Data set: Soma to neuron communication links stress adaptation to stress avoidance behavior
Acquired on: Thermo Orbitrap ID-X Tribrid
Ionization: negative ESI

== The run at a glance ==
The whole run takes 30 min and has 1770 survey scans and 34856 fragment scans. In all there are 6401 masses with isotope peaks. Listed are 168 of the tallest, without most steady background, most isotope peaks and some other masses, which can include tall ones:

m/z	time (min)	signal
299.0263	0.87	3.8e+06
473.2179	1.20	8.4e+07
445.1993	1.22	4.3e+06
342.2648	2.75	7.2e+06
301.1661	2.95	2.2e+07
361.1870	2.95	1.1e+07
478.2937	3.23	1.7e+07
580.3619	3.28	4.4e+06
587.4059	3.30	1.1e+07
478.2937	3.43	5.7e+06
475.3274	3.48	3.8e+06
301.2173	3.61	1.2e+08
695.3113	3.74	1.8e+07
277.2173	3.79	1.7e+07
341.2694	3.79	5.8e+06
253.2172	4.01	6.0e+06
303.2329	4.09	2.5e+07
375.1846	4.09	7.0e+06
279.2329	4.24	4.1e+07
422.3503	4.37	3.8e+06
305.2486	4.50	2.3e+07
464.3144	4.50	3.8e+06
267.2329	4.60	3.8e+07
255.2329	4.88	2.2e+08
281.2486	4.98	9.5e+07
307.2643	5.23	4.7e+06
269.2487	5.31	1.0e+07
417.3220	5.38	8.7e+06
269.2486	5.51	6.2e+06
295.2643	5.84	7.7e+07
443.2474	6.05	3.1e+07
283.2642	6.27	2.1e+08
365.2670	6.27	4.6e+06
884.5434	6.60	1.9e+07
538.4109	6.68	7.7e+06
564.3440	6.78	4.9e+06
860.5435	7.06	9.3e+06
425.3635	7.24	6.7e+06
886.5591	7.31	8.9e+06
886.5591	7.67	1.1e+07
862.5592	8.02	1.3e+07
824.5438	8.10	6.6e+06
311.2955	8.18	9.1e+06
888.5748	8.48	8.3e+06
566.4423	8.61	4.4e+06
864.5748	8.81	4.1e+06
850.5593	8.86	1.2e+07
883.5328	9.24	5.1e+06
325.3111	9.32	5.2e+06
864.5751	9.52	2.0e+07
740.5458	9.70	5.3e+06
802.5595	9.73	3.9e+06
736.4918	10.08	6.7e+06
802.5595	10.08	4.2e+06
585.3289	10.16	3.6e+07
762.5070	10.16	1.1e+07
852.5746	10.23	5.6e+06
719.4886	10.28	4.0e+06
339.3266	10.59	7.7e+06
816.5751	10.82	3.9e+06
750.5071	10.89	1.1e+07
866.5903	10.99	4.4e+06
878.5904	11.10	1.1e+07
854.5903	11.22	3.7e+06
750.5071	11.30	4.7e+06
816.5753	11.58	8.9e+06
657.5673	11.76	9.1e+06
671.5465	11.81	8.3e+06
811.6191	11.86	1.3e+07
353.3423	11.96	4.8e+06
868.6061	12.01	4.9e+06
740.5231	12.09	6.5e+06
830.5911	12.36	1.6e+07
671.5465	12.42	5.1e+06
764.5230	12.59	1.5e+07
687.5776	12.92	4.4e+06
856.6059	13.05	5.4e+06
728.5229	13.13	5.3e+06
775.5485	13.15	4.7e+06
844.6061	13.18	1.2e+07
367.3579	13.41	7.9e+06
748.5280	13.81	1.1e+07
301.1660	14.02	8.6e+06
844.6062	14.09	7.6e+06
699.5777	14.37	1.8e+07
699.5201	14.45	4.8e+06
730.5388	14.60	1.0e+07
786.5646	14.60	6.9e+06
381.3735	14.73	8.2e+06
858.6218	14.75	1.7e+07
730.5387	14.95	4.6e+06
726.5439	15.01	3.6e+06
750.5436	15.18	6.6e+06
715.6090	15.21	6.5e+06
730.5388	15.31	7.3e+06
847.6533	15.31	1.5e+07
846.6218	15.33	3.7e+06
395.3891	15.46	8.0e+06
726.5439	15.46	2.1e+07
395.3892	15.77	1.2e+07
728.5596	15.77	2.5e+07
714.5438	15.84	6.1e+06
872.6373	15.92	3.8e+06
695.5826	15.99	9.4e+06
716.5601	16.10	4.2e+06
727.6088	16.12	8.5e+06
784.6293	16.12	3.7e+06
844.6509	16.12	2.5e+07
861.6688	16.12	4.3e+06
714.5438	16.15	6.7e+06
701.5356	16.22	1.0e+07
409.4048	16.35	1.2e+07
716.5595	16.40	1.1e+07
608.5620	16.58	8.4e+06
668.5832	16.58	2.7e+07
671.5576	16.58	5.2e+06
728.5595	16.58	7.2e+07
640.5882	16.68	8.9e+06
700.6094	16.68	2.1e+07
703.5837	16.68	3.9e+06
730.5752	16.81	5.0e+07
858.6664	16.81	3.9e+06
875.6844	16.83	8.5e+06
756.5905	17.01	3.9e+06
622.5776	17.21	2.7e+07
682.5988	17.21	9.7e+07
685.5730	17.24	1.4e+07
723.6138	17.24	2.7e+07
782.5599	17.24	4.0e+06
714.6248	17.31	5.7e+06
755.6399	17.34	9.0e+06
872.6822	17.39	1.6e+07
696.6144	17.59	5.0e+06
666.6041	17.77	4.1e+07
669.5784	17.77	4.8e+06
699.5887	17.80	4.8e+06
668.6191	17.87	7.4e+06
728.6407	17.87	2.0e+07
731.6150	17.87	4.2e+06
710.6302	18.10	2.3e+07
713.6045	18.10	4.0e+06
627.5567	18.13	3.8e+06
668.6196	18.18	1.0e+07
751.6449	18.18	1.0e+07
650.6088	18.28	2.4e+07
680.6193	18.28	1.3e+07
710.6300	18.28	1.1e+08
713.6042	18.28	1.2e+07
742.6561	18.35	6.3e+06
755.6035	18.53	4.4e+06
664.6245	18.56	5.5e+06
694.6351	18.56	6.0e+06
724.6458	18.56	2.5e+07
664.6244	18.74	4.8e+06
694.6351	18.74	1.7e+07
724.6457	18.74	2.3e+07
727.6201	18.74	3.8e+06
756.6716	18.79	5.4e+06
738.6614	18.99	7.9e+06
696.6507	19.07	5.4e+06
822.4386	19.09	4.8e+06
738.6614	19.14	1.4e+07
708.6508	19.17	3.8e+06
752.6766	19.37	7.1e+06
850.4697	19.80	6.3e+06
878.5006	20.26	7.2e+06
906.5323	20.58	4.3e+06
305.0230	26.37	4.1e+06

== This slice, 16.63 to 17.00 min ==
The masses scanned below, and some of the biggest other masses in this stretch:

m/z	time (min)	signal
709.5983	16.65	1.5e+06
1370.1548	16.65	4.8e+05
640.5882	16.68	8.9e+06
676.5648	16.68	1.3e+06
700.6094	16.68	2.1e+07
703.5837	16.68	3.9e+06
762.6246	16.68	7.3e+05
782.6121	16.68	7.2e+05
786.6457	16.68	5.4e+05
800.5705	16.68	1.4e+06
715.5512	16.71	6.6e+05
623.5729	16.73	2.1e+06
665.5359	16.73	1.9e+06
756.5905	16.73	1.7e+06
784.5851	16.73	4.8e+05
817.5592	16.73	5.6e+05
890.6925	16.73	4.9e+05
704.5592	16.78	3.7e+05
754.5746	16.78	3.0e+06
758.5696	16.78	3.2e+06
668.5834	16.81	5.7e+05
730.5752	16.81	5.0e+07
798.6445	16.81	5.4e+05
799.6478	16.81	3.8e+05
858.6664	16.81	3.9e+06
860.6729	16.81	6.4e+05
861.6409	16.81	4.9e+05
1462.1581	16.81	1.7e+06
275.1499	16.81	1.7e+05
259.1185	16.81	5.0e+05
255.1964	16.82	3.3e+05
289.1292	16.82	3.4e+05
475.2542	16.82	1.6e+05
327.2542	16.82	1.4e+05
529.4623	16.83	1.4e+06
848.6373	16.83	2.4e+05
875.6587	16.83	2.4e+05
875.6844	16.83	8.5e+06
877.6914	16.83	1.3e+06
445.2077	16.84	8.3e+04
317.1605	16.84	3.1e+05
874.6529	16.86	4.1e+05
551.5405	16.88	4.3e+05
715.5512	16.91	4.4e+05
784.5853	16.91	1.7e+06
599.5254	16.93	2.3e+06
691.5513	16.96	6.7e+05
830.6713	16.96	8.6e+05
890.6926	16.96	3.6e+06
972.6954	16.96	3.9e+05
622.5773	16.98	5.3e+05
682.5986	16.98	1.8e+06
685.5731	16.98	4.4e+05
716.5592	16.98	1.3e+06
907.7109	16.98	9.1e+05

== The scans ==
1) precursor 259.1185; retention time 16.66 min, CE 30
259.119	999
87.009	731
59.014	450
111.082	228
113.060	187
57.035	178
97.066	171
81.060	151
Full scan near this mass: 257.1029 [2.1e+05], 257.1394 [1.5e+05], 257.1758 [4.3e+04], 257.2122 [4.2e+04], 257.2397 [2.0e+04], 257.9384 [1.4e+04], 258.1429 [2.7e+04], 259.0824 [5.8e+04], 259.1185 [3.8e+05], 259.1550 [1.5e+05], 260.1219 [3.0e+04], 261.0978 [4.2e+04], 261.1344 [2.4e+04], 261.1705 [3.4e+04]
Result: The ion is C12H19O6-.
Annotated peaks:
  57.035 = C3H5O-
  59.014 = C2H3O2-
  87.009 = C3H3O3-
  97.066 = C6H9O-
  111.082 = C7H11O-
  113.060 = C6H9O2-
  259.119 = C12H19O6- (precursor)

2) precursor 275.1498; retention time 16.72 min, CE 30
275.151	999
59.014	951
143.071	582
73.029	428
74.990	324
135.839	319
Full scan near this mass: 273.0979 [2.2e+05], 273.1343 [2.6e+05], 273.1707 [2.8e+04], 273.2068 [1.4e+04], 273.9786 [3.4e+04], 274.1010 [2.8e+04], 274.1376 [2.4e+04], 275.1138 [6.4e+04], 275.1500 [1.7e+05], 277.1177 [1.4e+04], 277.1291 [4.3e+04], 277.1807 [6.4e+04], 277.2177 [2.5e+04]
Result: The ion is C13H23O6-.
Annotated peaks:
  59.014 = C2H3O2-
  73.029 = C3H5O2-
  143.071 = C7H11O3-
  275.151 = C13H23O6- (precursor)

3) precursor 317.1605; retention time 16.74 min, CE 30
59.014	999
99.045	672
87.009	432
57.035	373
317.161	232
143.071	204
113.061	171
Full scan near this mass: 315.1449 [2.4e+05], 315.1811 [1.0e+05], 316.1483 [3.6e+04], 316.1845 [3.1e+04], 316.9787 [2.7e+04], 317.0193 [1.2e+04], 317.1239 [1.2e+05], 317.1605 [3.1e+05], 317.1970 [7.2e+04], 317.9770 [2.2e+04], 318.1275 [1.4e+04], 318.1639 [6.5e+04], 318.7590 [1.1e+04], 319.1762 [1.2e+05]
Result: The ion is C15H25O7-.
Annotated peaks:
  57.035 = C3H5O-
  59.014 = C2H3O2-
  87.009 = C3H3O3-
  99.045 = C5H7O2-
  113.061 = C6H9O2-
  143.071 = C7H11O3-
  317.161 = C15H25O7- (precursor)

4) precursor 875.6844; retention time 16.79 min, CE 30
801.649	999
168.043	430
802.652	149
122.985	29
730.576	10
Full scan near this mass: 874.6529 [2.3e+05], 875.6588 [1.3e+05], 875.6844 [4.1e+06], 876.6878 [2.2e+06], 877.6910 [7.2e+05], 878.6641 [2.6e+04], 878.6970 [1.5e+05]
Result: Probably SM 41:1;O3, C46H93N2O7P, as [M+CH3COO]-.
Annotated peaks:
  168.043 = C4H11NO4P-
  801.649 = C45H90N2O7P-

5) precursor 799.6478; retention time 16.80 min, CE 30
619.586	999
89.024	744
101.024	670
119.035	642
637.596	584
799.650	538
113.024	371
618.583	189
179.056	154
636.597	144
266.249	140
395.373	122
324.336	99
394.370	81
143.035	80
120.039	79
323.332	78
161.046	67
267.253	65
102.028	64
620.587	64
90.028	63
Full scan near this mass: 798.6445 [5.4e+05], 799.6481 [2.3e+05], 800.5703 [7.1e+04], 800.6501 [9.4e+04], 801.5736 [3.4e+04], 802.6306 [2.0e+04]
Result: Mass differences fit C6H10O5 to 637.596, C6H12O6 to 619.586.

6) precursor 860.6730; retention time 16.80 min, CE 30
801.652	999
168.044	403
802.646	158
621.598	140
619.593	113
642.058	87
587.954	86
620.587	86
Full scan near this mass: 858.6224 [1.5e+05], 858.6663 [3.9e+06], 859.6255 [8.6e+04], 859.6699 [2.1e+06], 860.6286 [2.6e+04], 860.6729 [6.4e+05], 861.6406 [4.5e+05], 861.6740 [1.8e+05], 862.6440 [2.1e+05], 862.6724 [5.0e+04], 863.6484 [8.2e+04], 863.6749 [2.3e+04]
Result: Tentative composition C48H92NO11-. What was isolated is the M+2 isotope of that ion.

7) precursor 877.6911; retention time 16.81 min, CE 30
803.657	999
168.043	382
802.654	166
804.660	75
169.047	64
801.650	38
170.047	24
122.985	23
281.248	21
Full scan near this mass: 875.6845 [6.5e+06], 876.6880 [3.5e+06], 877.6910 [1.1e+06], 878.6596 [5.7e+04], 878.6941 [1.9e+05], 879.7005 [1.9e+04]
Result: Tentative composition C48H96N2O9P-. What was isolated is the M+2 isotope of that ion.

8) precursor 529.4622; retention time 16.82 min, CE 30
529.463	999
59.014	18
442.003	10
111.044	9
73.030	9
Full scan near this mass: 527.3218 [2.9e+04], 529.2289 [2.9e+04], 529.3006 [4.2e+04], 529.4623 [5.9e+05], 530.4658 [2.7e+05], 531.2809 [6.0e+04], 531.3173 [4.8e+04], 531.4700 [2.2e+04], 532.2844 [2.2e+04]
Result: Tentative composition C35H61O3-. A better scan would help confirm this.
Annotated peaks:
  59.014 = C2H3O2-
  73.030 = C3H5O2-
  529.463 = C35H61O3- (precursor)

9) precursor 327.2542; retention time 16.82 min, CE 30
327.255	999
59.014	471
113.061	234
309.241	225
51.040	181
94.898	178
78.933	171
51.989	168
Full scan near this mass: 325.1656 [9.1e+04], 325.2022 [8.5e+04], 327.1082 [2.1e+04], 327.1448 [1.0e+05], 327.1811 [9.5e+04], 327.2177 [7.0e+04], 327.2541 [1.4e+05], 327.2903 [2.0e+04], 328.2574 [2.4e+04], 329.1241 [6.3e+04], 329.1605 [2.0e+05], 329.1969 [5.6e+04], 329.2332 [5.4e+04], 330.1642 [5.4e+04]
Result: The ion is C19H35O4-. A better scan would help confirm this. The spectrum may be mixed.

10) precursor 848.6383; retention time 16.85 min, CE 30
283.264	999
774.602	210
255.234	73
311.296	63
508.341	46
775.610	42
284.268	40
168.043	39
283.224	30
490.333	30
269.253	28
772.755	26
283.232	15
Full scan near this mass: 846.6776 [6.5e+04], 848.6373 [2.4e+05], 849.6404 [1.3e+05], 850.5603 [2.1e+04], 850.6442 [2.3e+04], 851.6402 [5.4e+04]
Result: Level 3: PC 18:0_18:0 | C44H88NO8P | [M+CH3COO]-.
Annotated peaks:
  255.234 = C16H31O2-
  283.264 = C18H35O2-
  311.296 = C20H39O2-
  508.341 = C25H51NO7P-
  774.602 = C43H85NO8P-

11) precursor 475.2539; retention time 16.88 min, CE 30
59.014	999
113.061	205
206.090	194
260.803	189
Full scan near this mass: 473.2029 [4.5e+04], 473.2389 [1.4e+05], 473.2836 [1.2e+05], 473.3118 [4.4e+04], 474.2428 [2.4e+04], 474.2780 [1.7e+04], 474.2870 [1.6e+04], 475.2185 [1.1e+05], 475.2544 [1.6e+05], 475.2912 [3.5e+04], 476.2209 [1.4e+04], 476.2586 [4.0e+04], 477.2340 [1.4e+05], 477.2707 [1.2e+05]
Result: The ion is C23H39O10-. A better scan would help confirm this.
Annotated peaks:
  59.014 = C2H3O2-
  113.061 = C6H9O2-

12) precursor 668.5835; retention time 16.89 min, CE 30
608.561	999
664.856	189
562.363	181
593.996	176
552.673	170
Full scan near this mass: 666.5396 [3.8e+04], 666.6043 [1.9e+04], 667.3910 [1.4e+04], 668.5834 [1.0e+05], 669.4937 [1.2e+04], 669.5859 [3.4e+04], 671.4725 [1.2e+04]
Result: Tentative composition C40H78NO6-.
Annotated peaks:
  608.561 = C38H74NO4-

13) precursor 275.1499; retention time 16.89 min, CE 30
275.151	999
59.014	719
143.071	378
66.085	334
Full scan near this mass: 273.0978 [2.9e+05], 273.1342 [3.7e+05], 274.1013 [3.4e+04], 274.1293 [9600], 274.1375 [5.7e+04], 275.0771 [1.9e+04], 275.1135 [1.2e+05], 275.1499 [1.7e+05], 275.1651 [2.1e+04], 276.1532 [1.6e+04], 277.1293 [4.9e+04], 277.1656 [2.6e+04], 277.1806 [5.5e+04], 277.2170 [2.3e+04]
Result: Tentative composition C13H23O6-.
Annotated peaks:
  59.014 = C2H3O2-
  143.071 = C7H11O3-
  275.151 = C13H23O6- (precursor)

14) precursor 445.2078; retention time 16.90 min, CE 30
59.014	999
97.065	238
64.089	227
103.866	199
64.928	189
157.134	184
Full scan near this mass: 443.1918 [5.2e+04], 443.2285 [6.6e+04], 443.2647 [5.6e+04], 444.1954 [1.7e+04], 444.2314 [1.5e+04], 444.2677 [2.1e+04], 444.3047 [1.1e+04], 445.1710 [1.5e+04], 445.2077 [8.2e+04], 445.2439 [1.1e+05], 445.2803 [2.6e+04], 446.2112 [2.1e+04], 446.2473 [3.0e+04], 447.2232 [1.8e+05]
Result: Tentative composition C21H33O10-. This ion alone may not settle the call. The spectrum may be mixed.
Annotated peaks:
  59.014 = C2H3O2-
  97.065 = C6H9O-

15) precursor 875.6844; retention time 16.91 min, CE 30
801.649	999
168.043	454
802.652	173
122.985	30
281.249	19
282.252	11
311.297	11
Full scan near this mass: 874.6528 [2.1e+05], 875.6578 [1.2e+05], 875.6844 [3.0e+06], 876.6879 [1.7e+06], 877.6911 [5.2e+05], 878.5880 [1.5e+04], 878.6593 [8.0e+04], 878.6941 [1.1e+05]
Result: Probably SM 41:1;O3, C46H93N2O7P, as [M+CH3COO]-.
Annotated peaks:
  168.043 = C4H11NO4P-
  801.649 = C45H90N2O7P-

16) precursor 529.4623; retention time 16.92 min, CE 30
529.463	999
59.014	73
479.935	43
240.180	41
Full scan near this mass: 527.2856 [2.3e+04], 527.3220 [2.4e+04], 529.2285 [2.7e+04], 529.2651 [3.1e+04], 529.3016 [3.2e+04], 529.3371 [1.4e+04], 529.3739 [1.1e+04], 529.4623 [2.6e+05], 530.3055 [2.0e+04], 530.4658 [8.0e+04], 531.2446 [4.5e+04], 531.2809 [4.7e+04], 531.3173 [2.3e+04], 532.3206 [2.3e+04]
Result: Tentative composition C35H61O3-. A better scan would help confirm this.

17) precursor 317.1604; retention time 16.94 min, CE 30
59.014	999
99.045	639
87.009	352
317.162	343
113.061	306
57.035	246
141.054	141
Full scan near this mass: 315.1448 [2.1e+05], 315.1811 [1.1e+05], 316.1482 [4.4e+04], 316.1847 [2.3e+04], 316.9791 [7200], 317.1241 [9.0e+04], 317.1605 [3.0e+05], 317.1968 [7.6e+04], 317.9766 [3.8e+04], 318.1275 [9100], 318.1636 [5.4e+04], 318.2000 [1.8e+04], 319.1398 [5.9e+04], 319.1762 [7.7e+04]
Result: The ion is C15H25O7-.
Annotated peaks:
  57.035 = C3H5O-
  59.014 = C2H3O2-
  87.009 = C3H3O3-
  99.045 = C5H7O2-
  113.061 = C6H9O2-
  317.162 = C15H25O7- (precursor)

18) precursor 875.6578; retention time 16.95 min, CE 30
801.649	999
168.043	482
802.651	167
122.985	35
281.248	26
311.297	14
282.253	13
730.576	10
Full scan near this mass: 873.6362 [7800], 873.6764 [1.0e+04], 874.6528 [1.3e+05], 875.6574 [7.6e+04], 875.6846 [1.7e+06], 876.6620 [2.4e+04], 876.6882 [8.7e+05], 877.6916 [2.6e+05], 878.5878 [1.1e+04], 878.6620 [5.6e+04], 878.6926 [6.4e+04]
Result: The ion is C48H93NO10P-. What was isolated is the M+1 isotope of that ion. The spectrum may be mixed.

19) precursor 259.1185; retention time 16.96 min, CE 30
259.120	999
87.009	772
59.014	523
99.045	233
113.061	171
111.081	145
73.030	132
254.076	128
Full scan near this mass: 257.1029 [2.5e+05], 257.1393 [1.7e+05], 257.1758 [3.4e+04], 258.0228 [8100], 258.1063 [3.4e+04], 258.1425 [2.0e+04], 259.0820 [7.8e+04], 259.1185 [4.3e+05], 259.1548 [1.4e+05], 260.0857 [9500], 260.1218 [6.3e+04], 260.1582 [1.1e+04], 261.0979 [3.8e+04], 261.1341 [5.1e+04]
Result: The ion is C12H19O6-.
Annotated peaks:
  59.014 = C2H3O2-
  73.030 = C3H5O2-
  87.009 = C3H3O3-
  99.045 = C5H7O2-
  111.081 = C7H11O-
  113.061 = C6H9O2-
  259.120 = C12H19O6- (precursor)

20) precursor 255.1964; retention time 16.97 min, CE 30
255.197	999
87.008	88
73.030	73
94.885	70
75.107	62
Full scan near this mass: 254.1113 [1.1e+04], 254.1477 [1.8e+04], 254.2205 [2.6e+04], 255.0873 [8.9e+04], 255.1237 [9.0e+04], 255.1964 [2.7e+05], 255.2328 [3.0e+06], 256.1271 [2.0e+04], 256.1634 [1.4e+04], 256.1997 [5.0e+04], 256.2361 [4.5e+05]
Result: The ion is C15H27O3-.
Annotated peaks:
  73.030 = C3H5O2-
  87.008 = C3H3O3-
  255.197 = C15H27O3- (precursor)

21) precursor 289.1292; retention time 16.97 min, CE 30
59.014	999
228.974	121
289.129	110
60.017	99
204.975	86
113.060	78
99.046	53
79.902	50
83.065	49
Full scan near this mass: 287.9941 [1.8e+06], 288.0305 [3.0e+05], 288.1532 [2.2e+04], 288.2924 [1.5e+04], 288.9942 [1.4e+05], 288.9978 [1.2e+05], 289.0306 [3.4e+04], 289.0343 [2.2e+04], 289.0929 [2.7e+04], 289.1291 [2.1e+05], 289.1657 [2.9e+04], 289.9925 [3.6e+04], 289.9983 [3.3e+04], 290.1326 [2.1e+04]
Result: The ion is C13H21O7-. A better scan would help confirm this. The spectrum may be mixed.
Annotated peaks:
  59.014 = C2H3O2-
  99.046 = C5H7O2-
  113.060 = C6H9O2-
  289.129 = C13H21O7- (precursor)

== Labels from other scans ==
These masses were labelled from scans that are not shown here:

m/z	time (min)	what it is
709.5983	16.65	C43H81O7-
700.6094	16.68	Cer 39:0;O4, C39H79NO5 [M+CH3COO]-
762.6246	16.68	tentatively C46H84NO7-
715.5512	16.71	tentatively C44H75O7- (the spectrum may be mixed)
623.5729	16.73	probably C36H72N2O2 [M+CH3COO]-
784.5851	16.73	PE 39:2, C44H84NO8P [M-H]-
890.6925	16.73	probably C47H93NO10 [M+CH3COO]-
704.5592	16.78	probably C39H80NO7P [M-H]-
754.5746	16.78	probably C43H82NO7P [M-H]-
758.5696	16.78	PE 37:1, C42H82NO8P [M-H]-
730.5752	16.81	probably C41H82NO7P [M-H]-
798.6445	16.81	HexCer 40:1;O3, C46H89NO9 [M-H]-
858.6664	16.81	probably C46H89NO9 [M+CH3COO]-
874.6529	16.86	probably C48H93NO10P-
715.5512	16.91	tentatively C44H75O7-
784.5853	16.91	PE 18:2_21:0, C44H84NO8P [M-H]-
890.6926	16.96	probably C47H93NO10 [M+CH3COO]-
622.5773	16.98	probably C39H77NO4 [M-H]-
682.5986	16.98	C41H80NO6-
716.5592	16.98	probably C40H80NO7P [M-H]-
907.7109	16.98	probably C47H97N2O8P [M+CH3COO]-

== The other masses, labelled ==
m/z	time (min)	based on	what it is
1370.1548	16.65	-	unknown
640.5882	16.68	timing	probably [M-H]- of the molecule that gives 700.6094 (Cer 39:0;O4)
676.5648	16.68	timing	probably [M+Cl]- of the molecule that gives 700.6094 (Cer 39:0;O4)
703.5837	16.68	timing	probably [M+NO3]- of the molecule that gives 700.6094 (Cer 39:0;O4)
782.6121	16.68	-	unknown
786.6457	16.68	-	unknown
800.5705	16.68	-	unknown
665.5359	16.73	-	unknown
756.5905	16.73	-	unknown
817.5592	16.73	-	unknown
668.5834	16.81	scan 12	tentatively C40H78NO6-
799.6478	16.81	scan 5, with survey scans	probably an isotope peak of 798.6445
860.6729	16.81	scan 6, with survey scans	probably an isotope peak of 858.6664
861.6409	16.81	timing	probably [M+NO3]- of the molecule that gives 798.6445 (HexCer 40:1;O3)
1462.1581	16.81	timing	probably [2M-H]- of the molecule that gives 730.5752 (C41H82NO7P)
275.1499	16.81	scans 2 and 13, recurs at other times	C13H23O6- (perhaps background, or a peak's tail)
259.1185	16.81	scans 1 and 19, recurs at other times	C12H19O6- (perhaps background, or a peak's tail)
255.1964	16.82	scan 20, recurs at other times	C15H27O3- (perhaps background, or a peak's tail)
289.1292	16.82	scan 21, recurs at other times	probably C13H21O7- (the spectrum may be mixed) (perhaps background, or a peak's tail)
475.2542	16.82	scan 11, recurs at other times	probably C23H39O10- (perhaps background, or a peak's tail)
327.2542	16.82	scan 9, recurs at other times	probably C19H35O4- (the spectrum may be mixed) (perhaps background, or a peak's tail)
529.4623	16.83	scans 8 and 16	tentatively C35H61O3-
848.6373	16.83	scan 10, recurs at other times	PC 18:0_18:0, C44H88NO8P [M+CH3COO]- (perhaps background, or a peak's tail)
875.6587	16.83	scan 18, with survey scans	probably an isotope peak of 874.6529
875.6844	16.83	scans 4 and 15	likely SM 41:1;O3, C46H93N2O7P [M+CH3COO]-
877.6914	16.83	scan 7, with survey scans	probably an isotope peak of 875.6844
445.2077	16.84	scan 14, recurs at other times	tentatively C21H33O10- (the spectrum may be mixed) (perhaps background, or a peak's tail)
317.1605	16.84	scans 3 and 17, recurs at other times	C15H25O7- (perhaps background, or a peak's tail)
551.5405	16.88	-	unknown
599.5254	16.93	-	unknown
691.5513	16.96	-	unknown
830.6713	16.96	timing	probably [M-H]- of the molecule that gives 890.6926 (C47H93NO10)
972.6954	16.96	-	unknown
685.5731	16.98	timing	probably [M+NO3]- of the molecule that gives 622.5773 (C39H77NO4)

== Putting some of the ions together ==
- At 16.68 min, 4 masses probably come from one molecule, Cer 39:0;O4 (C39H79NO5): 700.6094 [M+CH3COO]-, 640.5882 [M-H]-, 676.5648 [M+Cl]- and 703.5837 [M+NO3]-.
- At 16.81 min, 2 masses probably come from one molecule, HexCer 40:1;O3 (C46H89NO9): 798.6445 [M-H]- and 861.6409 [M+NO3]-.
- At 16.81 min, 2 masses probably come from one molecule, C41H82NO7P: 730.5752 [M-H]- and 1462.1581 [2M-H]-.
- At 16.96 min, 2 masses probably come from one molecule, C47H93NO10: 890.6926 [M+CH3COO]- and 830.6713 [M-H]-.
- At 16.98 min, 2 masses probably come from one molecule, C39H77NO4: 622.5773 [M-H]- and 685.5731 [M+NO3]-.